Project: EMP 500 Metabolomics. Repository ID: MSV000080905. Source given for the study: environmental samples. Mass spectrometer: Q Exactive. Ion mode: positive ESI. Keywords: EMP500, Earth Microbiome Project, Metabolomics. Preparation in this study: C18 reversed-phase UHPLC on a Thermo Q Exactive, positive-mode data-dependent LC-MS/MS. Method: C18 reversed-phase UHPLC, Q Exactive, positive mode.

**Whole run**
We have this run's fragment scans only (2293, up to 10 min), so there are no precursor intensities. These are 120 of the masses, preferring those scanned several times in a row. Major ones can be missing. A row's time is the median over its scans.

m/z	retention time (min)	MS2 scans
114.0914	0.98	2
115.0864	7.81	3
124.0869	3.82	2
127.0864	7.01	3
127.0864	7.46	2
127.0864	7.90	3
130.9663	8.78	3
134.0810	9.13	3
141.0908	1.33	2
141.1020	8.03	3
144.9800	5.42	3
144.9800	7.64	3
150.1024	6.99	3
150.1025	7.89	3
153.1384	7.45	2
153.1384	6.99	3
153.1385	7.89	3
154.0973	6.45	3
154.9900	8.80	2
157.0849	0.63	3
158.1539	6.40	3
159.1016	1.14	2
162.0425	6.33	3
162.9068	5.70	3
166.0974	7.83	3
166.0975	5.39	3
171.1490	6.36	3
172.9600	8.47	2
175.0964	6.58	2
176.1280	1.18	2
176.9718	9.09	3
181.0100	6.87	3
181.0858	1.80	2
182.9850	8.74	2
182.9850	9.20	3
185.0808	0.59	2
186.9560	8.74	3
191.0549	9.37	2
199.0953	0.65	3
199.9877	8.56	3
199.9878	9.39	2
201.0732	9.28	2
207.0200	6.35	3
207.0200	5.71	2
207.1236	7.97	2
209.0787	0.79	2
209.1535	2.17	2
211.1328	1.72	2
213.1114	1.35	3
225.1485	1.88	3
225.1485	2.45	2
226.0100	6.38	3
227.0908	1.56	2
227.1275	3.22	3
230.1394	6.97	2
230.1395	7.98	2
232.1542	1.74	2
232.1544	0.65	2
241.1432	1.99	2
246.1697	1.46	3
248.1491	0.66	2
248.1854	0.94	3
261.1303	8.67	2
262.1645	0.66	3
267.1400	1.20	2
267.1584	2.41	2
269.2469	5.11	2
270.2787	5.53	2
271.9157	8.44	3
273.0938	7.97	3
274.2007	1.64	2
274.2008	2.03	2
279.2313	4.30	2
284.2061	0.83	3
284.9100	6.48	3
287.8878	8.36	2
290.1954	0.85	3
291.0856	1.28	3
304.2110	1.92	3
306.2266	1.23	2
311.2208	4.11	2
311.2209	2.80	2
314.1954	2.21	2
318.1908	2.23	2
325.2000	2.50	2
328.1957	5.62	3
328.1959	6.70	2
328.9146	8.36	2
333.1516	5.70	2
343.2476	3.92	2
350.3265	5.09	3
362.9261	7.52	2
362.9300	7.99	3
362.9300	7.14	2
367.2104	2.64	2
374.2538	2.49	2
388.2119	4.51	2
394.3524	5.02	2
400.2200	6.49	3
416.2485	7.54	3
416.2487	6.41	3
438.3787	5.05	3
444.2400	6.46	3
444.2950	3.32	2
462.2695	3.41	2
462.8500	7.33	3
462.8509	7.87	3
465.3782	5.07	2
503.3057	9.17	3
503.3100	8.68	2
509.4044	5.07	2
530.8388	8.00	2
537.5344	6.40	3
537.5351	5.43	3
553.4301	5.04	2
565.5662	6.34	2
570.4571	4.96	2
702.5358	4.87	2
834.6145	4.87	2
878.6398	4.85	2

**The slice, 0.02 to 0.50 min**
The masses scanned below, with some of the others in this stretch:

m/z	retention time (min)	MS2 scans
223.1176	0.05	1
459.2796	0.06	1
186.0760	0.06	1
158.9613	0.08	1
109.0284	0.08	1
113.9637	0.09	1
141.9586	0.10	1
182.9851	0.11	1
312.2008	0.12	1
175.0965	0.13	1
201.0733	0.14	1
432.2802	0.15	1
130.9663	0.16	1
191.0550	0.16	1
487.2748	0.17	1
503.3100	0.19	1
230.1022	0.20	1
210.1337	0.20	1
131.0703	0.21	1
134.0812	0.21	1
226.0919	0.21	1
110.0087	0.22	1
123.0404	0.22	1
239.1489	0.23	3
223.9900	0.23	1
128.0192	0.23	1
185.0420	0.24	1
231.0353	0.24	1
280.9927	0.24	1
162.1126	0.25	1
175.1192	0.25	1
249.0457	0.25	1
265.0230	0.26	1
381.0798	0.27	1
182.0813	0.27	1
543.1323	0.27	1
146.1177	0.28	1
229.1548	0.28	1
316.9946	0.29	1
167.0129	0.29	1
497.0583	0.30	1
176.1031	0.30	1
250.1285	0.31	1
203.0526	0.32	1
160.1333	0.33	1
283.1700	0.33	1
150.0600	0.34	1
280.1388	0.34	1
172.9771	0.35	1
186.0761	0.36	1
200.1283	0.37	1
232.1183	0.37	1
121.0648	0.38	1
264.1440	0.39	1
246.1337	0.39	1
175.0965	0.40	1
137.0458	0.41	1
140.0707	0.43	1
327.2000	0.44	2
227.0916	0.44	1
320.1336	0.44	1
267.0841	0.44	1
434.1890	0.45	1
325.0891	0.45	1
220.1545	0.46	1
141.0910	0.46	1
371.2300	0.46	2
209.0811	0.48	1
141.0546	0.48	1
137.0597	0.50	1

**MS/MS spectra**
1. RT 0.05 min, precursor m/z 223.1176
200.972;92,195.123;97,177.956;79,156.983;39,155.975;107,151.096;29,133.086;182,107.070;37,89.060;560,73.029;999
[M+H]+ of C9H18O6; a weak lead is 2-[2-[2-(2-hydroxyethoxy)ethoxy]ethoxy]ethyl formate, O=COCCOCCOCCOCCO or something close to it. Estimated probability 0.52. Class: Carboxylic acids and derivatives.
Candidates for C9H18O6 [M+H]+, with the chance of each: 44% 2-[2-[2-(2-hydroxyethoxy)ethoxy]ethoxy]ethyl formate, O=COCCOCCOCCOCCO | 56% something else
Annotated peaks: m/z 195.123 C8H19O5+ loss of CO | m/z 133.086 C6H13O3+ loss of C3H6O3 | m/z 89.060 C4H9O2+ | m/z 73.029 C3H5O2+

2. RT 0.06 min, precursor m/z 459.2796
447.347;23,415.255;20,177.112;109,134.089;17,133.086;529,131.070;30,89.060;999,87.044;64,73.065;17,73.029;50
[M+H]+ of C20H42O11; best candidate, uncertain: decaethylene glycol, OCCOCCOCCOCCOCCOCCOCCOCCOCCOCCO. Estimated probability 0.67. Class: Organooxygen compounds.
Candidates for C20H42O11 [M+H]+, with the chance of each: 67% decaethylene glycol, OCCOCCOCCOCCOCCOCCOCCOCCOCCOCCO | 33% something else
Annotated peaks: m/z 177.112 C8H17O4+ | m/z 133.086 C6H13O3+ | m/z 89.060 C4H9O2+ | m/z 87.044 C4H7O2+ | m/z 73.029 C3H5O2+

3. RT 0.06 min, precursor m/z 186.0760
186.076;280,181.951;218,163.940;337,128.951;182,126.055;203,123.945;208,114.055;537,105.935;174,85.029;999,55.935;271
Composition C8H12NO4+; not identified further. This scan alone may not settle the call.

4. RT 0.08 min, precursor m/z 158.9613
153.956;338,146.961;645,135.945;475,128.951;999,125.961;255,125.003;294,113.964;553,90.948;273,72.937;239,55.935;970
Likely salt cluster ion. Estimated probability 0.80.

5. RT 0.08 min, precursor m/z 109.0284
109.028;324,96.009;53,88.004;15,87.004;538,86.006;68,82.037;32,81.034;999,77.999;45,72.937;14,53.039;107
Composition C6H5O2+; not identified further. Estimated probability 0.96.
Annotated peaks: m/z 109.028 precursor | m/z 81.034 C5H5O+ loss of CO | m/z 53.039 C4H5+ loss of C2O2

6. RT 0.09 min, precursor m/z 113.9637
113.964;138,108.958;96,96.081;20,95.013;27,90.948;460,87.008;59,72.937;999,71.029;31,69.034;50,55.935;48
Likely iron adduct ion: FeC2H4NO+. Estimated probability 0.97.

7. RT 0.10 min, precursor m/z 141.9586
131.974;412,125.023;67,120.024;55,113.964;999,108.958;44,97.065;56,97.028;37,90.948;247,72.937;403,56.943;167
Likely inorganic or metal-containing ion. Estimated probability 0.80.

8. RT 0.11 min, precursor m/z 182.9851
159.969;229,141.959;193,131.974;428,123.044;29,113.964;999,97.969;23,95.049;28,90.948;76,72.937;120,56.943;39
Likely inorganic or metal-containing ion. Estimated probability 0.80.

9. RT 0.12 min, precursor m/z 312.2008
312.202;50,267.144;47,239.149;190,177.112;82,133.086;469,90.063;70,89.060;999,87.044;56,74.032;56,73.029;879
Small ions: 133.086 C6H13O3+, 89.060 C4H9O2+, 87.044 C4H7O2+, 73.029 C3H5O2+. Often a marker: 133.086 (polyethylene glycol unit), 89.060 (polyethylene glycol unit); isomers are possible. Tentative formulas, best first: C13H30NO7+, score 0.47. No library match.

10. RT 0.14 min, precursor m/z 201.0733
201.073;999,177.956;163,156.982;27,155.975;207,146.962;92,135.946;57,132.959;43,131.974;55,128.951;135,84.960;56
Likely inorganic or metal-containing ion. Estimated probability 0.80.

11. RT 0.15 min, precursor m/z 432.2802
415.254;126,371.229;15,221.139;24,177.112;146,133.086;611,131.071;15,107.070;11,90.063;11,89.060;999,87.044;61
[M+NH4]+ of C18H38O10, probably Nonaethylene glycol, OCCOCCOCCOCCOCCOCCOCCOCCOCCO. Estimated probability 0.88. Class: Organooxygen compounds.
Candidates for C18H38O10 [M+NH4]+, with the chance of each: 88% Nonaethylene glycol, OCCOCCOCCOCCOCCOCCOCCOCCOCCO | 12% something else
Annotated peaks: m/z 415.254 C18H39O10+ loss of NH3 | m/z 177.112 C8H17O4+ (piece *CCOCCOCCOCCO) | m/z 133.086 C6H13O3+ (piece *CCOCCOCCO) | m/z 89.060 C4H9O2+ (piece *CCOCCO) | m/z 87.044 C4H7O2+

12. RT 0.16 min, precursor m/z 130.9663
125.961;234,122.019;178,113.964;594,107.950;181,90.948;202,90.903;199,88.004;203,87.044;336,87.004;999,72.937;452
Likely iron adduct ion: FeC2H5NO2+. Estimated probability 0.97.

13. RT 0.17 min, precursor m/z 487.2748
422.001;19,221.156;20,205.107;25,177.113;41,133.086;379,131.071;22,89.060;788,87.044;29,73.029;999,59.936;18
Best ion formula, uncertain: C21H43O12+. Estimated probability 0.54.
Candidates for C21H42O12 [M+H]+, with the chance of each: 14% O=COCCOCCOCCOCCOCCOCCOCCOCCOCCOCCO (in silico) | 86% something else
Annotated peaks: m/z 177.113 C8H17O4+ | m/z 133.086 C6H13O3+ | m/z 89.060 C4H9O2+ | m/z 73.029 C3H5O2+

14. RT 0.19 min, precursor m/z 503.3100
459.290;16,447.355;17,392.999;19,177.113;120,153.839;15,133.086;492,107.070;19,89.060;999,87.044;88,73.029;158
Small ions: 133.086 C6H13O3+, 89.060 C4H9O2+, 87.044 C4H7O2+, 73.029 C3H5O2+. Often a marker: 133.086 (polyethylene glycol unit), 89.060 (polyethylene glycol unit); isomers are possible. Tentative formulas, best first: C28H43N2O6+, score 0.21. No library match.

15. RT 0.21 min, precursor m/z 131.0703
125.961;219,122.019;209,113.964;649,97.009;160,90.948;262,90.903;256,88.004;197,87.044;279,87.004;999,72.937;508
Best ion formula, uncertain: C6H11O3+. This scan alone may not settle the call. Much of the strong signal is not assigned to this ion.

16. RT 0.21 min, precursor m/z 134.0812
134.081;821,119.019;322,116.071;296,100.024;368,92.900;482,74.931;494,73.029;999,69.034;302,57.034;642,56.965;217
Composition C5H12NO3+; not identified further.

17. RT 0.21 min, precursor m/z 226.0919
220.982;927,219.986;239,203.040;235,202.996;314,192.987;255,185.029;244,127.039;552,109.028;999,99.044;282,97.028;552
C7H16NO7+; most likely C7H12O7 as [M+NH4]+. No structure assigned. Estimated probability 0.78.
Candidates for C7H12O7 [M+NH4]+, with the chance of each: 11% (2,3,4,5,6-pentahydroxycyclohexyl) formate, O=COC1C(O)C(O)C(O)C(O)C1O | 7% [(2R,3R,4S,5R)-2,3,4,5-tetrahydroxy-6-oxohexyl] formate, O=COCC(O)C(O)C(O)C(O)C=O | 5% [(2R,3S,4S,5R)-3,4,5,6-tetrahydroxyoxan-2-yl]methyl formate, O=COCC1OC(O)C(O)C(O)C1O | 3% [2-(1,2-dihydroxyethyl)-4,5-dihydroxyoxolan-3-yl] formate, O=COC1C(O)C(O)OC1C(O)CO | 74% something else
Annotated peaks: m/z 127.039 C6H7O3+ | m/z 109.028 C6H5O2+ | m/z 99.044 C5H7O2+ | m/z 97.028 C5H5O2+

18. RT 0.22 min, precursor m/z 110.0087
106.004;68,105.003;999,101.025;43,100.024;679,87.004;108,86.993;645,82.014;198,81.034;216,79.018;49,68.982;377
Likely magnesium adduct ion: MgC3H4NO2+. Estimated probability 0.96.

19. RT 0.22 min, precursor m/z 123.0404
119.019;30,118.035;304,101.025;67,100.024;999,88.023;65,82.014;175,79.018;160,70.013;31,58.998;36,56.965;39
Likely magnesium adduct ion: MgC4H7N2O+. Estimated probability 0.60.

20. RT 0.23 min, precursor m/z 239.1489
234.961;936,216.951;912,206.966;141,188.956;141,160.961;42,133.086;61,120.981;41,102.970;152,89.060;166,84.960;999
Composition C10H23O6+; not identified further. Much of the strong signal is not assigned to this ion.

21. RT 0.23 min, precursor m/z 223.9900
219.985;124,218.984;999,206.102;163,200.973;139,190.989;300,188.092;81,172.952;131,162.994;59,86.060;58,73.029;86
Likely metal adduct ion. Estimated probability 0.58.

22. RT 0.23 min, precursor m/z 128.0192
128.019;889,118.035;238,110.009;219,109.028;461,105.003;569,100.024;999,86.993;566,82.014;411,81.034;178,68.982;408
Likely magnesium adduct ion: MgC3H6NO3+. Estimated probability 0.73.

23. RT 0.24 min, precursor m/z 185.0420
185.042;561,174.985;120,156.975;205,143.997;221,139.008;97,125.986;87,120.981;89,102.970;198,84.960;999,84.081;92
Best ion formula, uncertain: C6H10NaO5+. This scan alone may not settle the call. Much of the strong signal is not assigned to this ion.

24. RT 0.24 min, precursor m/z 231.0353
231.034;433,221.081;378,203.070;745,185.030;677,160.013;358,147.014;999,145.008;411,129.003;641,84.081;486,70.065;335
Losses from the precursor: CH2O2 to 185.030. No confident formula. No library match.

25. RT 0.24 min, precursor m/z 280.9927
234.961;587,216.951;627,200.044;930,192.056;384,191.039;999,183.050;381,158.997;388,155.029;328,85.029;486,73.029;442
Likely inorganic or metal-containing ion. This scan alone may not settle the call. Estimated probability 0.78.

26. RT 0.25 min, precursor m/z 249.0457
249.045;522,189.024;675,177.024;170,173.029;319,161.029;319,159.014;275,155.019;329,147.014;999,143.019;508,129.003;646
Losses from the precursor: C2H4O2 to 189.024. No confident formula. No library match.

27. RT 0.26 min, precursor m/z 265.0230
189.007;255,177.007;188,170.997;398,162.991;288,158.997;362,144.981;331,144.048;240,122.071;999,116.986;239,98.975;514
Likely calcium adduct ion: CaC7H13O8+. This scan alone may not settle the call. Estimated probability 0.90.

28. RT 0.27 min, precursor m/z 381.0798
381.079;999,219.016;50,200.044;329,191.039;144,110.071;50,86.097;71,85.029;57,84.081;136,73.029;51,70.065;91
Small ions: 110.071 C5H8N3+, 86.097 C5H12N+, 85.029 C4H5O2+, 84.081 C5H10N+, 73.029 C3H5O2+, 70.065 C4H8N+. Often a marker: 110.071 (histidine immonium), 86.097 (leucine or isoleucine immonium), 84.081 (lysine or pipecolate immonium); isomers are possible. No confident formula. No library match.

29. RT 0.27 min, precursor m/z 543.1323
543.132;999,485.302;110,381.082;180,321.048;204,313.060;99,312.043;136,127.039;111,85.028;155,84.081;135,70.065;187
Small ions: 127.039 C6H7O3+, 85.028 C4H5O2+, 84.081 C5H10N+, 70.065 C4H8N+. Often a marker: 84.081 (lysine or pipecolate immonium), 70.065 (proline immonium); isomers are possible. Tentative formulas, best first: C17H28N4O14P+, score 0.11. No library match.

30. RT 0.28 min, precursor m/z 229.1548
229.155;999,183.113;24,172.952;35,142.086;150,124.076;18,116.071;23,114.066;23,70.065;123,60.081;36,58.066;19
[M]+ of C11H21N2O3; best candidate, uncertain: Tmap, CC(C(=O)N1CCCC1C(=O)[O-])[N+](C)(C)C. Estimated probability 0.66. Class: Carboxylic acids and derivatives.
Candidates for C11H20N2O3 [M]+, with the chance of each: 66% Tmap, CC(C(=O)N1CCCC1C(=O)[O-])[N+](C)(C)C | 34% something else
Annotated peaks: m/z 229.155 precursor | m/z 183.113 C9H15N2O2+ loss of C2H6O | m/z 142.086 C7H12NO2+ loss of C4H9NO | m/z 124.076 C7H10NO+ | m/z 116.071 C5H10NO2+ | m/z 70.065 C4H8N+ | m/z 60.081 C3H10N+ | m/z 58.066 C3H8N+

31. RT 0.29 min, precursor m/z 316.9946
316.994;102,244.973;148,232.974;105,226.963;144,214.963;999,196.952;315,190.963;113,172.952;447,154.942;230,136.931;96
Likely inorganic or metal-containing ion. Estimated probability 0.80.

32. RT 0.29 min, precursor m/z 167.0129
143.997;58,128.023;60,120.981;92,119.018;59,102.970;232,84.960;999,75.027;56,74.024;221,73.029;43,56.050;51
Likely calcium adduct ion: CaC5H7N2O2+. Estimated probability 0.83.

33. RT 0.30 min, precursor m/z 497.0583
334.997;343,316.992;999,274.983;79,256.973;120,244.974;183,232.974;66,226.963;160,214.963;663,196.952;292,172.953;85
Likely inorganic or metal-containing ion. Estimated probability 0.80.

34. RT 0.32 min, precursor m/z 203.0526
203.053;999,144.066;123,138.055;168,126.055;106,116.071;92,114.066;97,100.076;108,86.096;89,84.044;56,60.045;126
Small ions: 138.055 C7H8NO2+, 126.055 C6H8NO2+, 84.044 C4H6NO+, 60.045 C2H6NO+. Often a marker: 84.044 (glutamate or glutamine fragment); isomers are possible. No confident formula. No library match.

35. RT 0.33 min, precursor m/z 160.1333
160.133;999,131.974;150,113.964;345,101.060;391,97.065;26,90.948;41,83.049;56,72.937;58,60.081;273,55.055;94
Best ion formula, uncertain: C8H18NO2+. This scan alone may not settle the call. Estimated probability 0.90.
Annotated peaks: m/z 160.133 precursor | m/z 101.060 C5H9O2+ loss of C3H9N | m/z 97.065 C6H9O+ | m/z 83.049 C5H7O+ | m/z 60.081 C3H10N+ | m/z 55.055 C4H7+

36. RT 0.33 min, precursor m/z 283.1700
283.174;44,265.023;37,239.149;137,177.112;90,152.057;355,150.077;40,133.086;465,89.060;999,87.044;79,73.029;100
Small ions: 133.086 C6H13O3+, 89.060 C4H9O2+, 87.044 C4H7O2+, 73.029 C3H5O2+. Often a marker: 133.086 (polyethylene glycol unit), 89.060 (polyethylene glycol unit); isomers are possible. No confident formula. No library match.

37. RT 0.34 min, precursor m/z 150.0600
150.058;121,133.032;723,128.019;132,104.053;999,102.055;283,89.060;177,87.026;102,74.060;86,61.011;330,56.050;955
C5H12NO2S+; most likely C5H11NO2S as [M+H]+. No structure assigned. Estimated probability 0.84.
Candidates for C5H11NO2S [M+H]+, with the chance of each: 15% Methionine, CSCCC(N)C(=O)O | 85% something else
Annotated peaks: m/z 150.058 precursor | m/z 133.032 C5H9O2S+ loss of NH3 | m/z 104.053 C4H10NS+ loss of CH2O2 | m/z 102.055 C4H8NO2+ loss of CH4S | m/z 89.060 C4H9O2+ loss of CH3NS | m/z 87.026 C4H7S+ loss of CH5NO2 | m/z 74.060 C3H8NO+ loss of C2H4OS | m/z 61.011 C2H5S+ loss of C3H7NO2 | m/z 56.050 C3H6N+ loss of C2H6O2S

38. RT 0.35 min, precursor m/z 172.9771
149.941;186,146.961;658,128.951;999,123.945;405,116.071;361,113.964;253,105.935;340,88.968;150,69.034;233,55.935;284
Likely inorganic or metal-containing ion. Estimated probability 0.80.

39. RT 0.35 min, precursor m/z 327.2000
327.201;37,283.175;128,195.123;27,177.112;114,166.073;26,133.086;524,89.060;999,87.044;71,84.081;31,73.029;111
[M+H]+ of C14H30O8, probably heptaethylene glycol, OCCOCCOCCOCCOCCOCCOCCO. Estimated probability 0.73.
Candidates for C14H30O8 [M+H]+, with the chance of each: 73% heptaethylene glycol, OCCOCCOCCOCCOCCOCCOCCO | 27% something else
Annotated peaks: m/z 327.201 precursor | m/z 283.175 C12H27O7+ loss of C2H4O | m/z 177.112 C8H17O4+ (piece *CCOCCOCCOCCO) | m/z 133.086 C6H13O3+ (piece *CCOCCOCCO) | m/z 89.060 C4H9O2+ (piece *CCOCCO) | m/z 87.044 C4H7O2+ | m/z 73.029 C3H5O2+

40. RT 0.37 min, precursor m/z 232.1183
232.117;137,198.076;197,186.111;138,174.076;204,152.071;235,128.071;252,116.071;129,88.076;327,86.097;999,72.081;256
C10H18NO5+; most likely C10H17NO5 as [M+H]+. No structure assigned. Estimated probability 0.83. Class: Carboxylic acids and derivatives.
Annotated peaks: m/z 232.117 precursor | m/z 198.076 C9H12NO4+ | m/z 174.076 C7H12NO4+ loss of C3H6O | m/z 152.071 C8H10NO2+ | m/z 128.071 C6H10NO2+ | m/z 116.071 C5H10NO2+ | m/z 88.076 C4H10NO+ | m/z 86.097 C5H12N+ | m/z 72.081 C4H10N+

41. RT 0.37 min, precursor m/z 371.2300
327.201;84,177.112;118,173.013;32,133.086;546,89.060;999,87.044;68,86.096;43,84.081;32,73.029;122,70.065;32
[M+H]+ of C16H34O9; probably Octaethylene glycol, OCCOCCOCCOCCOCCOCCOCCOCCO or a near isomer. Estimated probability 0.76.
Candidates for C16H34O9 [M+H]+, with the chance of each: 45% Octaethylene glycol, OCCOCCOCCOCCOCCOCCOCCOCCO | 55% something else
Annotated peaks: m/z 327.201 C14H31O8+ loss of C2H4O | m/z 177.112 C8H17O4+ | m/z 133.086 C6H13O3+ | m/z 89.060 C4H9O2+ | m/z 87.044 C4H7O2+ | m/z 73.029 C3H5O2+

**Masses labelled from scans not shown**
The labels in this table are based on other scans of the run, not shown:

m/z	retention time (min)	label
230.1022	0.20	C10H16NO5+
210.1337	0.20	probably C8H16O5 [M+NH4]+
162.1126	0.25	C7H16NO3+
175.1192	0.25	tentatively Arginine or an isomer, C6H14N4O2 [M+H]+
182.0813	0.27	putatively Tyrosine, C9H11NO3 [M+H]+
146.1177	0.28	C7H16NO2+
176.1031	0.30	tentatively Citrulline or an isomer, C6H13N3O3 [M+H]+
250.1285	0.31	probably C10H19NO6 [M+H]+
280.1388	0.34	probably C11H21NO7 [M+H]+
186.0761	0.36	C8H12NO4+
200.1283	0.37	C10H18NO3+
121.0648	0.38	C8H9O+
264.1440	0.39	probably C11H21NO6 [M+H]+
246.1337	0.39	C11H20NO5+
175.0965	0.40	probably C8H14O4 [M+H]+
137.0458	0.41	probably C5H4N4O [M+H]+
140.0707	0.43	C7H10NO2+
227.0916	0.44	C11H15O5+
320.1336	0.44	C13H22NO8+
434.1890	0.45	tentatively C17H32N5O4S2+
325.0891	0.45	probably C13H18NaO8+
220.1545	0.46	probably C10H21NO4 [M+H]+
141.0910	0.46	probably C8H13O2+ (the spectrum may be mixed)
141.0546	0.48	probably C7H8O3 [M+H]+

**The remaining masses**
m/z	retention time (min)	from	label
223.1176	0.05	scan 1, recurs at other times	tentatively 2-[2-[2-(2-hydroxyethoxy)ethoxy]ethoxy]ethyl formate or an isomer, C9H18O6 [M+H]+, usually a lab contaminant (perhaps background, or a peak's tail)
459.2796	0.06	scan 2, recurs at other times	tentatively decaethylene glycol, C20H42O11 [M+H]+, usually a lab contaminant (perhaps background, or a peak's tail)
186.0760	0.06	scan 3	probably C8H12NO4+
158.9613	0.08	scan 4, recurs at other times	probably a salt cluster ion (perhaps background, or a peak's tail)
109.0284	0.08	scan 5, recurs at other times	C6H5O2+ (perhaps background, or a peak's tail)
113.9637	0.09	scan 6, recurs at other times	probably an iron adduct ion (perhaps background, or a peak's tail)
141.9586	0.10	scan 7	probably an inorganic or metal-containing ion
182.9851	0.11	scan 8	probably an inorganic or metal-containing ion
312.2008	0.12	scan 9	unknown
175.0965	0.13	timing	probably [M+H-H2O]+ of the molecule that gives 210.1337 (C8H16O5)
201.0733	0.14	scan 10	probably an inorganic or metal-containing ion
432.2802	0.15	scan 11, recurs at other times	likely Nonaethylene glycol, C18H38O10 [M+NH4]+, usually a lab contaminant (perhaps background, or a peak's tail)
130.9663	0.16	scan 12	probably an iron adduct ion
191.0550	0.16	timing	probably [M+H-H2O]+ of the molecule that gives 226.0919 (C7H12O7)
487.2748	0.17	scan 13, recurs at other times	tentatively C21H43O12+ (perhaps background, or a peak's tail)
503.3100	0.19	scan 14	unknown
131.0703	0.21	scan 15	tentatively C6H11O3+ (the spectrum may be mixed)
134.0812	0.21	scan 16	probably C5H12NO3+
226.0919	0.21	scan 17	probably C7H12O7 [M+NH4]+
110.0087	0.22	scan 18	probably a magnesium adduct ion
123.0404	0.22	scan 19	probably a magnesium adduct ion
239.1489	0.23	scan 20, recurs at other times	probably C10H23O6+ (the spectrum may be mixed) (perhaps background, or a peak's tail)
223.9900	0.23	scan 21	probably a metal adduct ion
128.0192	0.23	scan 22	probably a magnesium adduct ion
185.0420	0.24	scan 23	tentatively C6H10NaO5+ (the spectrum may be mixed)
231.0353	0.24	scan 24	unknown
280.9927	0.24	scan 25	probably an inorganic or metal-containing ion
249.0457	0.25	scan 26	unknown
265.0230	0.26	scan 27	probably a calcium adduct ion
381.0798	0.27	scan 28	unknown
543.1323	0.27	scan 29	unknown
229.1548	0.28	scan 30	tentatively Tmap, C11H21N2O3 [M]+
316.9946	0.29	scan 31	probably an inorganic or metal-containing ion
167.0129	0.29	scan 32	probably a calcium adduct ion
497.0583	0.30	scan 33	probably an inorganic or metal-containing ion
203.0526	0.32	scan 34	unknown
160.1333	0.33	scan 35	tentatively C8H18NO2+
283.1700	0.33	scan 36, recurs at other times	unknown (perhaps background, or a peak's tail)
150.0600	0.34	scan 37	probably C5H11NO2S [M+H]+
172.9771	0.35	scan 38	probably an inorganic or metal-containing ion
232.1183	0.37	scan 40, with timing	probably [M+H-H2O]+ of the molecule that gives 250.1285 (C10H19NO6)
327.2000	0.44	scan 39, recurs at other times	likely heptaethylene glycol, C14H30O8 [M+H]+, usually a lab contaminant (perhaps background, or a peak's tail)
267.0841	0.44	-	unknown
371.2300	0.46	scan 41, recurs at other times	likely Octaethylene glycol or an isomer, C16H34O9 [M+H]+, usually a lab contaminant (perhaps background, or a peak's tail)
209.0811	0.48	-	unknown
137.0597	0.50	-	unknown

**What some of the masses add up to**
- At 0.20 min, 2 masses probably come from one molecule, C8H16O5: 210.1337 [M+NH4]+ and 175.0965 [M+H-H2O]+.
- At 0.21 min, 2 masses probably come from one molecule, C7H12O7: 226.0919 [M+NH4]+ and 191.0550 [M+H-H2O]+.
- At 0.31 min, 2 masses probably come from one molecule, C10H19NO6: 250.1285 [M+H]+ and 232.1183 [M+H-H2O]+.